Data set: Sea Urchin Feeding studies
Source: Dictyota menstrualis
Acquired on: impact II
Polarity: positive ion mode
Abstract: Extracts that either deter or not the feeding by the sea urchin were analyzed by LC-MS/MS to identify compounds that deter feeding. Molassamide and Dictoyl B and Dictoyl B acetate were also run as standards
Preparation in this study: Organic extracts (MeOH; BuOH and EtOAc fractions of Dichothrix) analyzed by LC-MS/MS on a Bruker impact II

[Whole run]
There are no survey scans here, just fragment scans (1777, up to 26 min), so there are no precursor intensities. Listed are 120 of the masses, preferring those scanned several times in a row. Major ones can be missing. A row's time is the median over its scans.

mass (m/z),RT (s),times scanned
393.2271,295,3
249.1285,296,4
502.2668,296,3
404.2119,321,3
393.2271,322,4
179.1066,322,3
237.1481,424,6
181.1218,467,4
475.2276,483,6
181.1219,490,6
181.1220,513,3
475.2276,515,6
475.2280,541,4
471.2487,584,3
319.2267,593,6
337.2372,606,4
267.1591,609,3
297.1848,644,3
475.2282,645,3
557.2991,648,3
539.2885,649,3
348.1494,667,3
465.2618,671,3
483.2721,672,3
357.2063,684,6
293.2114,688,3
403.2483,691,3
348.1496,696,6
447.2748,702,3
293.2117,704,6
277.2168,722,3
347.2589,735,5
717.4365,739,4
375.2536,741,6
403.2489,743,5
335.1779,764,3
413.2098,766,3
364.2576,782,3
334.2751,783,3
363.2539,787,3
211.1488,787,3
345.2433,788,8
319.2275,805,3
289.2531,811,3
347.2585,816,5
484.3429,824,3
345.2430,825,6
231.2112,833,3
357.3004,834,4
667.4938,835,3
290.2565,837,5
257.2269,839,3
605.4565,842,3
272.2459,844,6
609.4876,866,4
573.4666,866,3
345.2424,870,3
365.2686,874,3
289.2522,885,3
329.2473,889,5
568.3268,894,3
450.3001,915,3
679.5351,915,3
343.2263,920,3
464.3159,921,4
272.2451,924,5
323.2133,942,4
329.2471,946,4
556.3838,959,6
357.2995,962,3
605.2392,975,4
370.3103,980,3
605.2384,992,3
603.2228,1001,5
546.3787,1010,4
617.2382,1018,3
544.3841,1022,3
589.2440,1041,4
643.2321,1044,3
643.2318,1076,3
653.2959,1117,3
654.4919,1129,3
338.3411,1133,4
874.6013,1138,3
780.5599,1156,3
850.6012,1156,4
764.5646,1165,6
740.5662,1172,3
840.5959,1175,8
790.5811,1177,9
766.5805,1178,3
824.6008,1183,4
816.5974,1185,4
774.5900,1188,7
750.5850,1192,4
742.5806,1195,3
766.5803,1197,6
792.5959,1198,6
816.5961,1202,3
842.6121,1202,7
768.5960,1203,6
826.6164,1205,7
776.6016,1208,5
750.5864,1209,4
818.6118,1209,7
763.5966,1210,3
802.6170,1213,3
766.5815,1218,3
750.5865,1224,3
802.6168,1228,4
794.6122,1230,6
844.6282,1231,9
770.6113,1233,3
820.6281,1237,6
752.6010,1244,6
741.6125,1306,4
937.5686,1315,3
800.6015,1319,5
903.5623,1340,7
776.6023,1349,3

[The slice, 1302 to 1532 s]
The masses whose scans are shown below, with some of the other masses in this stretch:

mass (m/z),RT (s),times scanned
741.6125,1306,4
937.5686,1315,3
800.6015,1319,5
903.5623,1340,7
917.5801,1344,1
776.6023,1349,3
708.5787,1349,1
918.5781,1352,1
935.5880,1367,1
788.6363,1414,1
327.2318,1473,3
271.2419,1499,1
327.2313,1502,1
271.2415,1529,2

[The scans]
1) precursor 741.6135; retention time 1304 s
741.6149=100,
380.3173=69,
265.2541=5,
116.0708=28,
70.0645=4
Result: Small ions: 116.0708 C5H10NO2+, 70.0645 C4H8N+.

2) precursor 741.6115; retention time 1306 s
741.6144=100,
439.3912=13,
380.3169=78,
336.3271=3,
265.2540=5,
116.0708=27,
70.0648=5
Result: Ranked ion formulas (unconfirmed): C46H81N2O5+ 0.12. Small ions: 116.0708 C5H10NO2+, 70.0648 C4H8N+.

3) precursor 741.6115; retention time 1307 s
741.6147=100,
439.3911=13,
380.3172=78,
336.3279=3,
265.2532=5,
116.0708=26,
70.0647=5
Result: Small ions: 116.0708 C5H10NO2+, 70.0647 C4H8N+.

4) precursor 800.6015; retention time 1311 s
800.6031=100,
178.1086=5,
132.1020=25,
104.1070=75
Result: Ion formula probably C48H82NO8+.
Fragment ions:
- 104.1070: C5H14NO+
- 132.1020: C6H14NO2+
- 800.6031: precursor

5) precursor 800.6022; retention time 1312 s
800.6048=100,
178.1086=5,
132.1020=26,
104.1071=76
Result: Ion formula probably C48H82NO8+.
Fragment ions:
- 104.1071: C5H14NO+
- 132.1020: C6H14NO2+
- 800.6048: precursor

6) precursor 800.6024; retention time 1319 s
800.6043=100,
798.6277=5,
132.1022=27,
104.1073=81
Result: Ion formula probably C48H82NO8+.
Fragment ions:
- 104.1073: C5H14NO+
- 132.1022: C6H14NO2+
- 800.6043: precursor

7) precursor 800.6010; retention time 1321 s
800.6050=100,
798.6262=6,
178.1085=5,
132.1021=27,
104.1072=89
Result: Ion formula probably C48H82NO8+.
Fragment ions:
- 104.1072: C5H14NO+
- 132.1021: C6H14NO2+
- 800.6050: precursor

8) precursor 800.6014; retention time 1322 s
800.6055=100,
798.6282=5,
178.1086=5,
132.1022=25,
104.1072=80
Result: Ion formula probably C48H82NO8+.
Fragment ions:
- 104.1072: C5H14NO+
- 132.1022: C6H14NO2+
- 800.6055: precursor

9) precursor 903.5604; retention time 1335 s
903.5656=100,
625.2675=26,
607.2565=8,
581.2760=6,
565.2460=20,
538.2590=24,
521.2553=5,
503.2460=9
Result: Tentatively C=Cc1c(C)c2cc3nc(c4c5nc(cc6[nH]c(cc1[nH]2)c(C)c6CC)C(C)=C5C(=O)OC4(O)C(=O)OC)C(CCC(=O)OCC=C(C)CCCC(C)CCCC(C)CCCC(C)C)C3C or a related isomer (C55H74N4O7, [M+H]+). (p = 0.63).
Fragment ions:
- 503.2460: C34H33NO3+•
- 538.2590: C34H36NO5+
- 565.2460: C33H33N4O5+
- 581.2760: C34H37N4O5+
- 607.2565: C35H35N4O6+
- 625.2675: C35H37N4O7+
- 903.5656: precursor

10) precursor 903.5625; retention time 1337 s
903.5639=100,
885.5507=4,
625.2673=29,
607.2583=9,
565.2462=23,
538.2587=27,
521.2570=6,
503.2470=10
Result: Tentatively C=Cc1c(C)c2cc3nc(c4c5nc(cc6[nH]c(cc1[nH]2)c(C)c6CC)C(C)=C5C(=O)OC4(O)C(=O)OC)C(CCC(=O)OCC=C(C)CCCC(C)CCCC(C)CCCC(C)C)C3C or a related isomer (C55H74N4O7, [M+H]+). (p = 0.63). Likely class: Tetrapyrroles and derivatives.
Fragment ions:
- 503.2470: C25H35N4O7+
- 521.2570: C34H35NO4+•
- 538.2587: C34H36NO5+
- 565.2462: C35H35NO6+•
- 625.2673: C35H37N4O7+
- 885.5507: C55H73N4O6+
- 903.5639: precursor

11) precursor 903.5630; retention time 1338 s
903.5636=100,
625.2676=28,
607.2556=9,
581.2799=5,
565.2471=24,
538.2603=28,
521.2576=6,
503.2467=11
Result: Ion formula probably C55H75N4O7+. (p = 0.75). Likely class: Tetrapyrroles and derivatives.
Fragment ions:
- 503.2467: C25H35N4O7+
- 521.2576: C34H35NO4+•
- 565.2471: C35H35NO6+•
- 607.2556: C35H35N4O6+
- 903.5636: precursor

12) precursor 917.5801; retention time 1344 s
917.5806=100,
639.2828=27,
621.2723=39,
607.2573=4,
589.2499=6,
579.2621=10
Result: Ion formula probably C56H77N4O7+. (p = 0.60).
Fragment ions:
- 579.2621: C36H37NO6+•
- 607.2573: C37H37NO7+•
- 621.2723: C36H37N4O6+
- 639.2828: C36H39N4O7+
- 917.5806: precursor

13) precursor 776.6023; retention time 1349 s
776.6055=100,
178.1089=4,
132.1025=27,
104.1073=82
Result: Ion formula probably C46H82NO8+.
Fragment ions:
- 104.1073: C5H14NO+
- 132.1025: C6H14NO2+
- 776.6055: precursor

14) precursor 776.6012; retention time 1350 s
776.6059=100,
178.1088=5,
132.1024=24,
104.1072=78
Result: Ion formula probably C46H82NO8+.
Fragment ions:
- 104.1072: C5H14NO+
- 132.1024: C6H14NO2+
- 776.6059: precursor

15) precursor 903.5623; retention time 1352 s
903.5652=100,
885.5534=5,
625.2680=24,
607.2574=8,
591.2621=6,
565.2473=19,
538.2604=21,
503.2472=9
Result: Ion formula probably C55H75N4O7+. (p = 0.75).
Fragment ions:
- 503.2472: C25H35N4O7+
- 538.2604: C37H34N2O2+•
- 565.2473: C35H35NO6+•
- 591.2621: C37H37NO6+•
- 607.2574: C37H37NO7+•
- 885.5534: C55H73N4O6+
- 903.5652: precursor

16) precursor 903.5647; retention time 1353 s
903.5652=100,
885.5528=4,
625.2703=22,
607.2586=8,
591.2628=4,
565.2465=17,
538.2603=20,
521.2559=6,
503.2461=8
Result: Ion formula probably C55H75N4O7+. (p = 0.75).
Fragment ions:
- 503.2461: C34H33NO3+•
- 565.2465: C35H35NO6+•
- 591.2628: C37H37NO6+•
- 885.5528: C55H73N4O6+
- 903.5652: precursor

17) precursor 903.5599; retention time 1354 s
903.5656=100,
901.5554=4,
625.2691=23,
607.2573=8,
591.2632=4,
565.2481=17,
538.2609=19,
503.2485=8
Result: Ion formula probably C55H75N4O7+.

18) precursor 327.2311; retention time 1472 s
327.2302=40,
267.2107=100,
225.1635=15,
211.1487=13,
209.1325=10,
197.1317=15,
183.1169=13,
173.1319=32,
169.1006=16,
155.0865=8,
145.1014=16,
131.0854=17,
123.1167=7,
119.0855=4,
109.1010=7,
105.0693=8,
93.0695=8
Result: The ion is C22H31O2+. (p = 1.00).
Fragment ions:
- 93.0695: C7H9+
- 105.0693: C8H9+
- 109.1010: C8H13+
- 119.0855: C9H11+
- 123.1167: C9H15+
- 173.1319: C13H17+
- 197.1317: C15H17+
- 209.1325: C16H17+
- 211.1487: C16H19+
- 225.1635: C17H21+
- 267.2107: C20H27+
- 327.2302: precursor

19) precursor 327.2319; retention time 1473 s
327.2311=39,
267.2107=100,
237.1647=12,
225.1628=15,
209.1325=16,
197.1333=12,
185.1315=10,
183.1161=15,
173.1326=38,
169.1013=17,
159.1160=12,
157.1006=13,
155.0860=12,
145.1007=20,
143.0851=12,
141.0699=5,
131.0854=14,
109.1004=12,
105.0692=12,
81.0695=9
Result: The ion is C22H31O2+. (p = 1.00).
Fragment ions:
- 81.0695: C6H9+
- 105.0692: C8H9+
- 109.1004: C8H13+
- 141.0699: C11H9+
- 143.0851: C11H11+
- 155.0860: C12H11+
- 173.1326: C13H17+
- 209.1325: C16H17+
- 225.1628: C17H21+
- 267.2107: C20H27+
- 327.2311: precursor

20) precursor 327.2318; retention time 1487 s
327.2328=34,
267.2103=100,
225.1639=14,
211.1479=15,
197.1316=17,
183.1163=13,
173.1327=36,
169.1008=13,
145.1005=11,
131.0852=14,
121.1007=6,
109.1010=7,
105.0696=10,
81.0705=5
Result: The ion is C22H31O2+. (p = 1.00).
Fragment ions:
- 81.0705: C6H9+
- 105.0696: C8H9+
- 109.1010: C8H13+
- 173.1327: C13H17+
- 197.1316: C15H17+
- 211.1479: C16H19+
- 225.1639: C17H21+
- 267.2103: C20H27+
- 327.2328: precursor

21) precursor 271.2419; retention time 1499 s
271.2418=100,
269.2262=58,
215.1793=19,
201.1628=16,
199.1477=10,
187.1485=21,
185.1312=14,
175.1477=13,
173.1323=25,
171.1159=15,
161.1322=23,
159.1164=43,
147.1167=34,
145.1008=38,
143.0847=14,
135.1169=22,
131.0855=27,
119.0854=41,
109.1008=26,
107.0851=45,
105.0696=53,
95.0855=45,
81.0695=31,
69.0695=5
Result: The ion is C20H31+. (p = 1.00).
Fragment ions:
- 69.0695: C5H9+
- 81.0695: C6H9+
- 95.0855: C7H11+
- 105.0696: C8H9+
- 107.0851: C8H11+
- 109.1008: C8H13+
- 119.0854: C9H11+
- 135.1169: C10H15+
- 143.0847: C11H11+
- 161.1322: C12H17+
- 173.1323: C13H17+
- 175.1477: C13H19+
- 187.1485: C14H19+
- 199.1477: C15H19+
- 201.1628: C15H21+
- 215.1793: C16H23+
- 271.2418: precursor

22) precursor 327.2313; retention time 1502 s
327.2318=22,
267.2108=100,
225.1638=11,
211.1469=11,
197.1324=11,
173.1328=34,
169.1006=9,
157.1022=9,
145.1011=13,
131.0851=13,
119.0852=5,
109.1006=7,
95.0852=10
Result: The ion is C22H31O2+. (p = 1.00).
Fragment ions:
- 95.0852: C7H11+
- 109.1006: C8H13+
- 119.0852: C9H11+
- 173.1328: C13H17+
- 197.1324: C15H17+
- 211.1469: C16H19+
- 225.1638: C17H21+
- 267.2108: C20H27+
- 327.2318: precursor

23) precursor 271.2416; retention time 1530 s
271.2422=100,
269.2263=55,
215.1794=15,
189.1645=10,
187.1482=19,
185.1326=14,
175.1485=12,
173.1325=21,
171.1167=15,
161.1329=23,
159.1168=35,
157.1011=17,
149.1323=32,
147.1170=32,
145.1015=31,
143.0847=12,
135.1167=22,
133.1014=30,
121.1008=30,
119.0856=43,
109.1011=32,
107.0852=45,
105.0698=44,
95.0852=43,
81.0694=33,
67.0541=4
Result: The ion is C20H31+. (p = 1.00).
Fragment ions:
- 67.0541: C5H7+
- 81.0694: C6H9+
- 95.0852: C7H11+
- 105.0698: C8H9+
- 107.0852: C8H11+
- 109.1011: C8H13+
- 119.0856: C9H11+
- 135.1167: C10H15+
- 143.0847: C11H11+
- 149.1323: C11H17+
- 161.1329: C12H17+
- 173.1325: C13H17+
- 175.1485: C13H19+
- 187.1482: C14H19+
- 215.1794: C16H23+
- 271.2422: precursor

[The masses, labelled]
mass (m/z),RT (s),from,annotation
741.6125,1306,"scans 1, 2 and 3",unlabelled
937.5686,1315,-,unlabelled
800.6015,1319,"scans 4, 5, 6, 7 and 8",tentatively C48H82NO8+
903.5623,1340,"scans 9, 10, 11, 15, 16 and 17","tentatively C=Cc1c(C)c2cc3nc(c4c5nc(cc6[nH]c(cc1[nH]2)c(C)c6CC)C(C)=C5C(=O)OC4(O)C(=O)OC)C(CCC(=O)OCC=C(C)CCCC(C)CCCC(C)CCCC(C)C)C3C or an isomer, C55H74N4O7 [M+H]+"
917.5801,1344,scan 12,tentatively C56H77N4O7+
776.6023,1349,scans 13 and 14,tentatively C46H82NO8+
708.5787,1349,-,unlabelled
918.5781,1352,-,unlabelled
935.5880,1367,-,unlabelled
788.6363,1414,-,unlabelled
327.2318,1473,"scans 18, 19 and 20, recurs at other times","C22H31O2+ (perhaps background, or a peak's tail)"
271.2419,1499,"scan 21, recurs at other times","C20H31+ (perhaps background, or a peak's tail)"
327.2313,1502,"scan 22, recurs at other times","C22H31O2+ (perhaps background, or a peak's tail)"
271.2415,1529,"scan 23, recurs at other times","C20H31+ (perhaps background, or a peak's tail)"